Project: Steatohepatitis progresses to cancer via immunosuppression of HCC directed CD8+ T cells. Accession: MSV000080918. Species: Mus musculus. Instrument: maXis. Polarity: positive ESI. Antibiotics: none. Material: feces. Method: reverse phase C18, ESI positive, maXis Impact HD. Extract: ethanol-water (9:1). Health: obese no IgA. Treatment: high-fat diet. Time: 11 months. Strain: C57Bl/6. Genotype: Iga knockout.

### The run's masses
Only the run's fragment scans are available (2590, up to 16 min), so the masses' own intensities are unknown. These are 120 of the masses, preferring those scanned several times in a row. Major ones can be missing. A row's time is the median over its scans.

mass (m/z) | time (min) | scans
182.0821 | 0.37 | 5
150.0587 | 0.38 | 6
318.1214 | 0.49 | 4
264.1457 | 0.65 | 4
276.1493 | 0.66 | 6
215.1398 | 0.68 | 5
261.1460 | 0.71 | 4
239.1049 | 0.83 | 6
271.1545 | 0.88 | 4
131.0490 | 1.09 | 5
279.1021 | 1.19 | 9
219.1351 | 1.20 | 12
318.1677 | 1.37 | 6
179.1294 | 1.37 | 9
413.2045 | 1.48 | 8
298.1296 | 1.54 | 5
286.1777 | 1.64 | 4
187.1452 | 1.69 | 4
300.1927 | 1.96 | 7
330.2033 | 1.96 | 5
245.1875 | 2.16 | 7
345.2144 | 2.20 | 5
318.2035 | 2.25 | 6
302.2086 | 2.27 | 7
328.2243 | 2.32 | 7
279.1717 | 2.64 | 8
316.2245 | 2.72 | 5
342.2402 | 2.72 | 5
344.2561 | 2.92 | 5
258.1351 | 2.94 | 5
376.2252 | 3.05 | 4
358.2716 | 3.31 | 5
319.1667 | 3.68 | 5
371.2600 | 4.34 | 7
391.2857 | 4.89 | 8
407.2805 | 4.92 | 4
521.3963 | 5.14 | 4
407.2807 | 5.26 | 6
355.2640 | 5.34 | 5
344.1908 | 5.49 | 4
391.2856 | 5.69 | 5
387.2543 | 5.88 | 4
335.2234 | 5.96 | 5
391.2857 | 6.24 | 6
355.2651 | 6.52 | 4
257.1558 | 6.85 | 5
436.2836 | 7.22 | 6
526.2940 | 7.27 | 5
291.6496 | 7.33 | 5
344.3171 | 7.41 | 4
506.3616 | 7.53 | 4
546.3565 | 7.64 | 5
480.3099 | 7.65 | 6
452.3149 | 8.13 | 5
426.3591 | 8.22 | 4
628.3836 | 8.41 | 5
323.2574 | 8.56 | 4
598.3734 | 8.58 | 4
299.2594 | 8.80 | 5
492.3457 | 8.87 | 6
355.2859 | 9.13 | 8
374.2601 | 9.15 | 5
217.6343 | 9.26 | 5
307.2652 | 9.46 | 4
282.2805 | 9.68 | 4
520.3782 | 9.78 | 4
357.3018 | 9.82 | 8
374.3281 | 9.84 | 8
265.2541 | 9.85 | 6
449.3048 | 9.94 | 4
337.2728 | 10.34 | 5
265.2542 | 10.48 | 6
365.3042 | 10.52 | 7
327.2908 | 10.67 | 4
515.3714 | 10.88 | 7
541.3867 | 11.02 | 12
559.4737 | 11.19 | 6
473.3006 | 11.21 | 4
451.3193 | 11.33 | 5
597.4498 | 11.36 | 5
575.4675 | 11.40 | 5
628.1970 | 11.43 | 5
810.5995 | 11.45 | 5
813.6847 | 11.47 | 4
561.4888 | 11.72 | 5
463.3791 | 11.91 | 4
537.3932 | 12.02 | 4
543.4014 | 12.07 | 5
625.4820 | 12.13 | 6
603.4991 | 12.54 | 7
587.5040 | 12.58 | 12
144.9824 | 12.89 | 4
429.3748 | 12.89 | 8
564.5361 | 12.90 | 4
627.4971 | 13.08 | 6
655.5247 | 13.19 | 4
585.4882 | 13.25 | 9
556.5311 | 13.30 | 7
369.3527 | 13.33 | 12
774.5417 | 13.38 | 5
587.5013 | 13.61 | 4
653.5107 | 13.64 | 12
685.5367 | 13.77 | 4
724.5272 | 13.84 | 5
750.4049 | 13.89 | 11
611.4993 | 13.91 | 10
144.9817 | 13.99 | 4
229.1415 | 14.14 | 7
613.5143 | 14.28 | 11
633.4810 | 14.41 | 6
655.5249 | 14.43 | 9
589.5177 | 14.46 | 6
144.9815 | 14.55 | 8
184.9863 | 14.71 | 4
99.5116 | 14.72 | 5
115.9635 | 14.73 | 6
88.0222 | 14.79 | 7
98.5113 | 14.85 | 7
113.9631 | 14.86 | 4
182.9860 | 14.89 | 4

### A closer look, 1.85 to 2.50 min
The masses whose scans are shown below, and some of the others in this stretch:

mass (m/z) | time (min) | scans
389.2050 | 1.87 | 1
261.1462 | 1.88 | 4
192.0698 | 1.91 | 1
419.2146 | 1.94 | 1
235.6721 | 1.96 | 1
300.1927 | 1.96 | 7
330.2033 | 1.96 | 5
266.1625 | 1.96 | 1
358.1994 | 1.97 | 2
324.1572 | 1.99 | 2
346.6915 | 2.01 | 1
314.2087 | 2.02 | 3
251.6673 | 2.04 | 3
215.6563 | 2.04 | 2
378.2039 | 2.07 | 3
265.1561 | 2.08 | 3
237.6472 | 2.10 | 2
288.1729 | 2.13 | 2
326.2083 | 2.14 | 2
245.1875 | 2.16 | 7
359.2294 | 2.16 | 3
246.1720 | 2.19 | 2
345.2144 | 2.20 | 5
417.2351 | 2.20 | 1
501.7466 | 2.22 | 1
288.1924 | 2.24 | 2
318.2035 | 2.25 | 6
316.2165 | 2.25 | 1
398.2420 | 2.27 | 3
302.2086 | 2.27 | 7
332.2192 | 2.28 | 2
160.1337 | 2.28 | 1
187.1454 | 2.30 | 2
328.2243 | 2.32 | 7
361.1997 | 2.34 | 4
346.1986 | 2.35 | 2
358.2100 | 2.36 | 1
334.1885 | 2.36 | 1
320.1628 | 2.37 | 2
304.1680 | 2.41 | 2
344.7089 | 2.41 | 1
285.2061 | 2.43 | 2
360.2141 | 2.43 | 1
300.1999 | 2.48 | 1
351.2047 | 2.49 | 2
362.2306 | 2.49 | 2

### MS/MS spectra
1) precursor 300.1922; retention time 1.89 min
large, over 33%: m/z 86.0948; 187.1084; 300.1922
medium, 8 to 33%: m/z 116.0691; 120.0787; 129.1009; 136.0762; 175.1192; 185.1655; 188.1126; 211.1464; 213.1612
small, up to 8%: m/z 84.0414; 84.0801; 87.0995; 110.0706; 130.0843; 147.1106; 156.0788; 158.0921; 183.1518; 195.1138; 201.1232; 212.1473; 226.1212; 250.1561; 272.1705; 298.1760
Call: Likely formula C14H25N3O4 ([M+H]+, ion C14H26N3O4+). Confidence 0.94.
Peaks:
  84.0801: C5H10N+
  110.0706: C5H8N3+
  136.0762: C8H10NO+
  158.0921: C6H12N3O2+
  185.1655: C10H21N2O+
  187.1084: C8H15N2O3+
  195.1138: C10H15N2O2+
  201.1232: C9H17N2O3+ (loss of C5H9NO)
  213.1612: C11H21N2O2+ (loss of C3H5NO2)
  250.1561: C13H20N3O2+
  300.1922: C14H26N3O4+ precursor
Ranked candidates for C14H25N3O4 [M+H]+:
  Ile-Pro-Ala, CCC(C)C(N)C(=O)N1CCCC1C(=O)NC(C)C(=O)O 14%
  Leu-Pro-Ala, CC(C)CC(N)C(=O)N1CCCC1C(=O)NC(C)C(=O)O 10%
  none of these 76%

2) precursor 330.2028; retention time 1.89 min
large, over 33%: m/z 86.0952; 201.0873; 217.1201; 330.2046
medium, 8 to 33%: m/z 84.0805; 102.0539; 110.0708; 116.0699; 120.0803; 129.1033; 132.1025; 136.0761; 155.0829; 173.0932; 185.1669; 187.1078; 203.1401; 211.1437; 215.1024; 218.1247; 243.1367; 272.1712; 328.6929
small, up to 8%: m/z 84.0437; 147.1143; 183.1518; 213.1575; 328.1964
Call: Likely formula C15H27N3O5 ([M+H]+, ion C15H28N3O5+). Confidence 0.96.
Peaks:
  84.0437: C4H6NO+
  84.0805: C5H10N+
  86.0952: C5H12N+
  102.0539: C4H8NO2+
  110.0708: C5H8N3+
  116.0699: C5H10NO2+
  120.0803: C8H10N+
  129.1033: C6H13N2O+
  132.1025: C6H14NO2+
  136.0761: C8H10NO+
  155.0829: C7H11N2O2+
  173.0932: C7H13N2O3+
  187.1078: C8H15N2O3+
  201.0873: C8H13N2O4+
  203.1401: C9H19N2O3+
  211.1437: C11H19N2O2+
  215.1024: C9H15N2O4+
  217.1201: C9H17N2O4+
  330.2046: C15H28N3O5+ precursor
Ranked candidates for C15H27N3O5 [M+H]+:
  Ile-Pro-Thr, CCC(C)C(N)C(=O)N1CCCC1C(=O)NC(C(=O)O)C(C)O 20%
  Leu-Pro-Thr, CC(C)CC(N)C(=O)N1CCCC1C(=O)NC(C(=O)O)C(C)O 6%
  Ile-Thr-Pro, CCC(C)C(N)C(=O)NC(C(=O)N1CCCC1C(=O)O)C(C)O 3%
  none of these 71%

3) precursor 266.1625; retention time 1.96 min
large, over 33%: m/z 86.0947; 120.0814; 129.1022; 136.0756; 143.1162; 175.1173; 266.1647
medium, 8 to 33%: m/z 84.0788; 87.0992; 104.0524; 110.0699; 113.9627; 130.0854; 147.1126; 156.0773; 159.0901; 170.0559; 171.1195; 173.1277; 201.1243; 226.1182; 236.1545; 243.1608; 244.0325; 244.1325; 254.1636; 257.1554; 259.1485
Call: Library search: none. No confident formula. Low-mass fragments fit 120.0814 C8H10N+. Commonly read as 120.0814 (phenylalanine immonium), though other structures fit.

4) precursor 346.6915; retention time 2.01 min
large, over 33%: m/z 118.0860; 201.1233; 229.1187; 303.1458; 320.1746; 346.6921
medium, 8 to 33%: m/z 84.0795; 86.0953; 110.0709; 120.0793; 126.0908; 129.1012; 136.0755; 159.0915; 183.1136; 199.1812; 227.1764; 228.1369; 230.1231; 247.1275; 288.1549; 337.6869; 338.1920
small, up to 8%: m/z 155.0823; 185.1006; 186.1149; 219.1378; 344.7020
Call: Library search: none. No confident formula. Low-mass fragments fit 118.0860 C5H12NO2+, 86.0953 C5H12N+, 84.0795 C5H10N+. Commonly read as 86.0953 (leucine or isoleucine immonium), though other structures fit.

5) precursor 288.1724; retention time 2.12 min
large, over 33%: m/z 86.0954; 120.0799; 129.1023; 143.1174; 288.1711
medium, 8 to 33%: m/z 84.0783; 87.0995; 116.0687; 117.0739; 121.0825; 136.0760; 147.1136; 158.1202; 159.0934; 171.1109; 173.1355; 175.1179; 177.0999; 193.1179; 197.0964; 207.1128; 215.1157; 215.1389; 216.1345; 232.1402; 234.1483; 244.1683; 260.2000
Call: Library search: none. Candidate ion formulas, none certain: C16H22N3O2+ 0.24. Low-mass fragments fit 86.0954 C5H12N+. Commonly read as 86.0954 (leucine or isoleucine immonium), though other structures fit.

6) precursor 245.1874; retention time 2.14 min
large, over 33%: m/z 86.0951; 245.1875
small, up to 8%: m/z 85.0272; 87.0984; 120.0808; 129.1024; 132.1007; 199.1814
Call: Ion formula C12H25N2O3+; adduct and structure open. A better scan would help confirm this.

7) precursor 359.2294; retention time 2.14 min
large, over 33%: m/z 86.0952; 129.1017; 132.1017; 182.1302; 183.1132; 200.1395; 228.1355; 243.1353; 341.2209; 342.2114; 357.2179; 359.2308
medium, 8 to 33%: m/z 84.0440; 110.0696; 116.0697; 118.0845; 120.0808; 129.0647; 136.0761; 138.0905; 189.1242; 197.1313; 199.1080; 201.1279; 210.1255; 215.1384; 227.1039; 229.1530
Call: Best ion formula, uncertain: C16H31N4O5+. Confidence 0.57.
Peaks:
  84.0440: C4H6NO+
  86.0952: C5H12N+
  116.0697: C5H10NO2+
  120.0808: C8H10N+
  129.0647: C5H9N2O2+
  129.1017: C6H13N2O+
  132.1017: C6H14NO2+
  136.0761: C8H10NO+
  138.0905: C8H12NO+
  183.1132: C9H15N2O2+
  189.1242: C8H17N2O3+
  199.1080: C9H15N2O3+
  200.1395: C9H18N3O2+
  201.1279: C14H17O+
  215.1384: C10H19N2O3+
  227.1039: C10H15N2O4+
  229.1530: C11H21N2O3+
  243.1353: C11H19N2O4+
  341.2209: C16H29N4O4+ (loss of H2O)
  359.2308: C16H31N4O5+ precursor
Ranked candidates for C16H30N4O5 [M+H]+:
  Val-Gln-Ile, CCC(C)C(NC(=O)C(CCC(N)=O)NC(=O)C(N)C(C)C)C(=O)O 14%
  Gln-Val-Leu, CC(C)CC(NC(=O)C(NC(=O)C(N)CCC(N)=O)C(C)C)C(=O)O 5%
  none of these 81%

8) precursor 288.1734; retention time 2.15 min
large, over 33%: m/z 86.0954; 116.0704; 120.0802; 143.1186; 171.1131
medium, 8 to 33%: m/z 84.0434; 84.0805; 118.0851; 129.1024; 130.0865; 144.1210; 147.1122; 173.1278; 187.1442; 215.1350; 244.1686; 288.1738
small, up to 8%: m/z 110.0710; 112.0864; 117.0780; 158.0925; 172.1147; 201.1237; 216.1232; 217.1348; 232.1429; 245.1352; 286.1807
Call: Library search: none. No confident formula. Low-mass fragments fit 147.1122 C6H15N2O2+, 143.1186 C7H15N2O+, 118.0851 C5H12NO2+, 116.0704 C5H10NO2+, 86.0954 C5H12N+, 84.0805 C5H10N+. Commonly read as 86.0954 (leucine or isoleucine immonium), though other structures fit.

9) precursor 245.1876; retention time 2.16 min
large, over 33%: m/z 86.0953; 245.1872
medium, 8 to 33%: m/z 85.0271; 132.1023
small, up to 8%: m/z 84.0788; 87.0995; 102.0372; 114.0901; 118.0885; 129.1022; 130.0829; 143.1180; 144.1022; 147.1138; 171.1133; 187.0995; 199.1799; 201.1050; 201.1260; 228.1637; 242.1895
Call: Likely formula C12H24N2O3 ([M+H]+, ion C12H25N2O3+). Confidence 0.84. Class: Carboxylic acids and derivatives.
Peaks:
  85.0271: C4H5O2+
  86.0953: C5H12N+
  114.0901: C6H12NO+
  129.1022: C6H13N2O+
  132.1023: C6H14NO2+
  143.1180: C7H15N2O+
  144.1022: C7H14NO2+
  147.1138: C6H15N2O2+ (loss of C6H10O)
  171.1133: C8H15N2O2+ (loss of C4H10O)
  199.1799: C11H23N2O+ (loss of CH2O2)
  245.1872: C12H25N2O3+ precursor

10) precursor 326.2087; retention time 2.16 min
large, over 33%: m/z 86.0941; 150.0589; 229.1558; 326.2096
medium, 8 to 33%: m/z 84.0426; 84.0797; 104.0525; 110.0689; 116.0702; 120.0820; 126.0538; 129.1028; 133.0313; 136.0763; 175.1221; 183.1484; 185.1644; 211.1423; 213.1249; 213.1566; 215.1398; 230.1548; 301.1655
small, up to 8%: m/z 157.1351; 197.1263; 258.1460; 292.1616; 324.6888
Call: Likely formula C16H27N3O4 ([M+H]+, ion C16H28N3O4+). A better scan would help confirm this. Confidence 0.87.
Peaks:
  84.0797: C5H10N+
  116.0702: C5H10NO2+
  120.0820: C8H10N+
  126.0538: C6H8NO2+
  129.1028: C6H13N2O+
  136.0763: C8H10NO+
  175.1221: C11H15N2+
  183.1484: C10H19N2O+
  185.1644: C10H21N2O+
  213.1249: C10H17N2O3+
  215.1398: C10H19N2O3+
  229.1558: C11H21N2O3+ (loss of C5H7NO)
  230.1548: C15H20NO+
  258.1460: C11H20N3O4+ (loss of C5H8)
  326.2096: C16H28N3O4+ precursor
Ranked candidates for C16H27N3O4 [M+H]+:
  Pro-Pro-Ile, CCC(C)C(NC(=O)C1CCCN1C(=O)C1CCCN1)C(=O)O 7%
  Pro-Ile-Pro, CCC(C)C(NC(=O)C1CCCN1)C(=O)N1CCCC1C(=O)O 3%
  none of these 90%

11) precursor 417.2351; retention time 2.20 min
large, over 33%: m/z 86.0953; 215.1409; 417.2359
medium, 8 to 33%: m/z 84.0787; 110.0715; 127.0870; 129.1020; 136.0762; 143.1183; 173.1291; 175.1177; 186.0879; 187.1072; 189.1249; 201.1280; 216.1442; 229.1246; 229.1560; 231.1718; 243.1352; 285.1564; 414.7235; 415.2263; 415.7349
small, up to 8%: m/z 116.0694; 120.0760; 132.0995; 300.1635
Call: Likely formula C18H32N4O7 ([M+H]+, ion C18H33N4O7+). Confidence 0.79.
Peaks:
  86.0953: C5H12N+
  110.0715: C5H8N3+
  120.0760: C3H10N3O2+
  127.0870: C6H11N2O+
  129.1020: C6H13N2O+
  136.0762: C8H10NO+
  143.1183: C7H15N2O+
  173.1291: C8H17N2O2+
  175.1177: C6H15N4O2+
  186.0879: C7H12N3O3+
  187.1072: C8H15N2O3+
  189.1249: C8H17N2O3+
  201.1280: C14H17O+
  229.1560: C11H21N2O3+
  231.1718: C11H23N2O3+
  243.1352: C11H19N2O4+
  285.1564: C12H21N4O4+
  417.2359: C18H33N4O7+ precursor

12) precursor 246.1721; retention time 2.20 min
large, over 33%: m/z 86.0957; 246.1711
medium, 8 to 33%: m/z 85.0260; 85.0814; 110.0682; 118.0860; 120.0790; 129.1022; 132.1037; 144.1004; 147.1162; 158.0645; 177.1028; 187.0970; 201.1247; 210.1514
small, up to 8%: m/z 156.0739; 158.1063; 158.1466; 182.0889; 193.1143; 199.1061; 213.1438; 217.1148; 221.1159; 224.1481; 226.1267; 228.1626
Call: Best ion formula, uncertain: C12H24NO4+. A better scan would help confirm this.

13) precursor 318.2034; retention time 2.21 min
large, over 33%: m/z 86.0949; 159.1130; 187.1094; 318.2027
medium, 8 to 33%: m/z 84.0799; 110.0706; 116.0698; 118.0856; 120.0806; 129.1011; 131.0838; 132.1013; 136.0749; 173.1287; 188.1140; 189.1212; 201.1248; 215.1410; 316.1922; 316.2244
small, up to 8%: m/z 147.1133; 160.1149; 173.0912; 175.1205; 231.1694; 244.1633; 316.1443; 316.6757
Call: Likely formula C14H27N3O5 ([M+H]+, ion C14H28N3O5+). A better scan would help confirm this. Confidence 0.92.
Peaks:
  84.0799: C5H10N+
  110.0706: C5H8N3+
  116.0698: C5H10NO2+
  118.0856: C5H12NO2+
  120.0806: C8H10N+
  129.1011: C6H13N2O+
  132.1013: C6H14NO2+
  136.0749: C8H10NO+
  147.1133: C6H15N2O2+
  159.1130: C7H15N2O2+
  173.0912: C7H13N2O3+
  173.1287: C8H17N2O2+
  201.1248: C9H17N2O3+
  231.1694: C11H23N2O3+ (loss of C3H5NO2)
  318.2027: C14H28N3O5+ precursor

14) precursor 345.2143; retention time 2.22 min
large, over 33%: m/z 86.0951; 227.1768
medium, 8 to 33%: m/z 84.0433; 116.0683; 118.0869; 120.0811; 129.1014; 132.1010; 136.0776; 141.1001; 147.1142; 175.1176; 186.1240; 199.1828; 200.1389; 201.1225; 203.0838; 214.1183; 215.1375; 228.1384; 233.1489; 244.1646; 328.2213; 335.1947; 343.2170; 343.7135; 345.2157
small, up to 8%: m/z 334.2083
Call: Best ion formula, uncertain: C15H29N4O5+. Confidence 0.57.
Peaks:
  118.0869: C5H12NO2+
  120.0811: C8H10N+
  129.1014: C6H13N2O+
  132.1010: C6H14NO2+
  147.1142: C6H15N2O2+
  175.1176: C6H15N4O2+
  186.1240: C8H16N3O2+
  200.1389: C9H18N3O2+
  201.1225: C9H17N2O3+
  214.1183: C9H16N3O3+
  215.1375: C10H19N2O3+
  227.1768: C12H23N2O2+
  233.1489: C10H21N2O4+
  244.1646: C11H22N3O3+
  345.2157: C15H29N4O5+ precursor

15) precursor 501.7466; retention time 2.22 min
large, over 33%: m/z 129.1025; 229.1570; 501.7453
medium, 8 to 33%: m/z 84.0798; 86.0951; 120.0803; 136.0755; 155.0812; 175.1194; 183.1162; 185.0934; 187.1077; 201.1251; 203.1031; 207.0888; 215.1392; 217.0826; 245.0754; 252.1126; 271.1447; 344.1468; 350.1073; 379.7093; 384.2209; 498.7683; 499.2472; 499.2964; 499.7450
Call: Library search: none. No confident formula. Low-mass fragments fit 86.0951 C5H12N+, 84.0798 C5H10N+. Commonly read as 86.0951 (leucine or isoleucine immonium), 84.0798 (lysine or pipecolate immonium), though other structures fit.

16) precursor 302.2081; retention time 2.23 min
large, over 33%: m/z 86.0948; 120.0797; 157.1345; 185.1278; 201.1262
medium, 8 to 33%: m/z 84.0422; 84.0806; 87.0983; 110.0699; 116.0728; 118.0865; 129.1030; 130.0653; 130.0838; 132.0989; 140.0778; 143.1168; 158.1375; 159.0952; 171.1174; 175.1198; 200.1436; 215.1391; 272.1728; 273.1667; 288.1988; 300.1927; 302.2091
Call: Likely formula C14H27N3O4 ([M+H]+, ion C14H28N3O4+). Confidence 0.90.
Peaks:
  84.0806: C5H10N+
  118.0865: C5H12NO2+
  120.0797: C8H10N+
  129.1030: C6H13N2O+
  130.0653: C9H8N+
  143.1168: C7H15N2O+
  157.1345: C8H17N2O+
  171.1174: C13H15+
  185.1278: C9H17N2O2+
  215.1391: C10H19N2O3+ (loss of C4H9NO)
  302.2091: C14H28N3O4+ precursor
Ranked candidates for C14H27N3O4 [M+H]+:
  Ala-Ile-Val, CCC(C)C(NC(=O)C(C)N)C(=O)NC(C(=O)O)C(C)C 6%
  Ala-Leu-Val, CC(C)CC(NC(=O)C(C)N)C(=O)NC(C(=O)O)C(C)C 4%
  none of these 90%

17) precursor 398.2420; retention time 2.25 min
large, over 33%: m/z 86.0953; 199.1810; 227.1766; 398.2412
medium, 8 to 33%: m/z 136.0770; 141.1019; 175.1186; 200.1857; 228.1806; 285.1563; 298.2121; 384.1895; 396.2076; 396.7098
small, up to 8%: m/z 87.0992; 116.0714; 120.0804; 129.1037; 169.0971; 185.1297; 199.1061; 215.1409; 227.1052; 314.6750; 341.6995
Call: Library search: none. No confident formula. Low-mass fragments fit 136.0770 C8H10NO+, 86.0953 C5H12N+. Commonly read as 86.0953 (leucine or isoleucine immonium), though other structures fit.

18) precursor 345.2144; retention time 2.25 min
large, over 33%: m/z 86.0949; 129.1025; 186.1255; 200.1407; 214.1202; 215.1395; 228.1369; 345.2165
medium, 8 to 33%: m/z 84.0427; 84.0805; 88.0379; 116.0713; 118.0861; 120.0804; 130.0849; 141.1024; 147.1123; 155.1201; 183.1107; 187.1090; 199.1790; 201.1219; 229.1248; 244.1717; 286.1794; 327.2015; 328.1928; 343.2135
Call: Likely formula C15H28N4O5 ([M+H]+, ion C15H29N4O5+). Confidence 0.96.
Peaks:
  84.0805: C5H10N+
  116.0713: C5H10NO2+
  118.0861: C5H12NO2+
  120.0804: C8H10N+
  129.1025: C6H13N2O+
  141.1024: C7H13N2O+
  147.1123: C6H15N2O2+
  187.1090: C8H15N2O3+
  199.1790: C11H23N2O+
  201.1219: C9H17N2O3+
  215.1395: C10H19N2O3+
  327.2015: C15H27N4O4+ (loss of H2O)
  345.2165: C15H29N4O5+ precursor

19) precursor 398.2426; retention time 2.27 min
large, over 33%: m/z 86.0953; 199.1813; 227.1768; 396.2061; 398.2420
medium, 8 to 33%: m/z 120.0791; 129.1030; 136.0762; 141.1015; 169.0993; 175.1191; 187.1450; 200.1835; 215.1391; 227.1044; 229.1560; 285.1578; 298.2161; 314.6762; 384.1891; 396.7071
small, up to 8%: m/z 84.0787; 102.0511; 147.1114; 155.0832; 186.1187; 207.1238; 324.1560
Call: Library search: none. No confident formula. Low-mass fragments fit 129.1030 C6H13N2O+, 86.0953 C5H12N+. Commonly read as 86.0953 (leucine or isoleucine immonium), though other structures fit.

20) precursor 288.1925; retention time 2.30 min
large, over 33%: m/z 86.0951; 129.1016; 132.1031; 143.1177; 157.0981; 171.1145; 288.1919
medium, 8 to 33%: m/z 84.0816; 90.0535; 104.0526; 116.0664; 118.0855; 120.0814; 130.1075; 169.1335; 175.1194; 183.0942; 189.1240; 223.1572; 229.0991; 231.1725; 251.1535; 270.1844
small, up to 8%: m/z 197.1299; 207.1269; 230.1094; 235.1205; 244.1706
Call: Likely formula C13H25N3O4 ([M+H]+, ion C13H26N3O4+). Confidence 0.95.
Peaks:
  84.0816: C5H10N+
  118.0855: C5H12NO2+
  120.0814: C8H10N+
  129.1016: C6H13N2O+
  132.1031: C6H14NO2+
  143.1177: C7H15N2O+
  157.0981: C7H13N2O2+
  169.1335: C9H17N2O+
  189.1240: C8H17N2O3+ (loss of C5H9NO)
  197.1299: C10H17N2O2+ (loss of C3H9NO2)
  288.1919: C13H26N3O4+ precursor
Ranked candidates for C13H25N3O4 [M+H]+:
  Gly-Val-Leu, CC(C)CC(NC(=O)C(NC(=O)CN)C(C)C)C(=O)O 16%
  Gly-Leu-Val, CC(C)CC(NC(=O)CN)C(=O)NC(C(=O)O)C(C)C 11%
  Gly-Val-Ile, CCC(C)C(NC(=O)C(NC(=O)CN)C(C)C)C(=O)O 9%
  Gly-Ile-Val, CCC(C)C(NC(=O)CN)C(=O)NC(C(=O)O)C(C)C 7%
  none of these 57%

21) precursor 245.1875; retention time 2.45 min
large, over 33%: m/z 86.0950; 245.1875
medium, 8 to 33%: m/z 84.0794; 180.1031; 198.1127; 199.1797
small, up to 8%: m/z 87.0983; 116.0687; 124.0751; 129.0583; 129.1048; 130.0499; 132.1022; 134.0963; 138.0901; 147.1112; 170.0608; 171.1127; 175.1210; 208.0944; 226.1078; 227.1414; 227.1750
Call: Ion formula C12H25N2O3+; adduct and structure open. A better scan would help confirm this.

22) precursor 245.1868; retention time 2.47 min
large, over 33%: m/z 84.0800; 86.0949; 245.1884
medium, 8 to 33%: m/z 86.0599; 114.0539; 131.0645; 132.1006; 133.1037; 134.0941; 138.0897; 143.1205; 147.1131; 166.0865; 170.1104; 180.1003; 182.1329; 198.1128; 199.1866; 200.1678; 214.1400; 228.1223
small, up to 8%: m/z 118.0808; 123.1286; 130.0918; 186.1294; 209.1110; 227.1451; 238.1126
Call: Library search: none. No confident formula. Low-mass fragments fit 86.0599 C4H8NO+, 84.0800 C5H10N+. Commonly read as 84.0800 (lysine or pipecolate immonium), though other structures fit.

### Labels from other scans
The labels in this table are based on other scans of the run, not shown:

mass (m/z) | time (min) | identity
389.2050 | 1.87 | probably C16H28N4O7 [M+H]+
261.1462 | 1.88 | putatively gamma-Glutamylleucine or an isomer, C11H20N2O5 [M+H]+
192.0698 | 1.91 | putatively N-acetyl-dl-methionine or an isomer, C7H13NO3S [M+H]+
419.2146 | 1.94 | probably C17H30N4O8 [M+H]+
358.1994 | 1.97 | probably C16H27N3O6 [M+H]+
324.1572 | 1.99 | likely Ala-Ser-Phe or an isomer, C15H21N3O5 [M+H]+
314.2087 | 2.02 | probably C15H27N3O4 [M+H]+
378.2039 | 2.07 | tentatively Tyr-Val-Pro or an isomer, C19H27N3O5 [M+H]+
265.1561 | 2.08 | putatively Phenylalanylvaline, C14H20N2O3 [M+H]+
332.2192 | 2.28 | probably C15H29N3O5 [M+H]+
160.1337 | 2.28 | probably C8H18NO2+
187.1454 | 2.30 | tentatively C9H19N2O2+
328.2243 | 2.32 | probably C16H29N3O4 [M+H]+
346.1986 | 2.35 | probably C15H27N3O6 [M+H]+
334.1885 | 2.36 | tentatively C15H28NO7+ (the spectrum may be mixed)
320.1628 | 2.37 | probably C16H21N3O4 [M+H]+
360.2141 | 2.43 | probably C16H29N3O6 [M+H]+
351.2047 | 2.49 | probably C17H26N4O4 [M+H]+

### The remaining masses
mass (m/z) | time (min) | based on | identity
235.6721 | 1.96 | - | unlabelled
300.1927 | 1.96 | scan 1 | probably C14H25N3O4 [M+H]+
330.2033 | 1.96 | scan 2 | probably C15H27N3O5 [M+H]+
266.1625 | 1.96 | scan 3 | unlabelled
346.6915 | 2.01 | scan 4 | unlabelled
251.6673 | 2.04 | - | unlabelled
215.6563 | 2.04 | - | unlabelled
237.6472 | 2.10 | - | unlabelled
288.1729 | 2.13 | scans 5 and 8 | unlabelled
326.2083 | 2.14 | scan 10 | probably C16H27N3O4 [M+H]+
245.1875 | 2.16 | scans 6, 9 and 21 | probably C12H24N2O3 [M+H]+
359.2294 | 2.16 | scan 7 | tentatively C16H31N4O5+
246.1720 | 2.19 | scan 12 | tentatively C12H24NO4+
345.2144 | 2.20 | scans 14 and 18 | probably C15H28N4O5 [M+H]+
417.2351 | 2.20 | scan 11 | probably C18H32N4O7 [M+H]+
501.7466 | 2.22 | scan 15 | unlabelled
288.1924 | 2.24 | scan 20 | probably C13H25N3O4 [M+H]+
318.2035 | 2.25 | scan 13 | probably C14H27N3O5 [M+H]+
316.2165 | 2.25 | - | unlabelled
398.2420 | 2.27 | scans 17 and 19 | unlabelled
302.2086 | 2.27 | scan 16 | probably C14H27N3O4 [M+H]+
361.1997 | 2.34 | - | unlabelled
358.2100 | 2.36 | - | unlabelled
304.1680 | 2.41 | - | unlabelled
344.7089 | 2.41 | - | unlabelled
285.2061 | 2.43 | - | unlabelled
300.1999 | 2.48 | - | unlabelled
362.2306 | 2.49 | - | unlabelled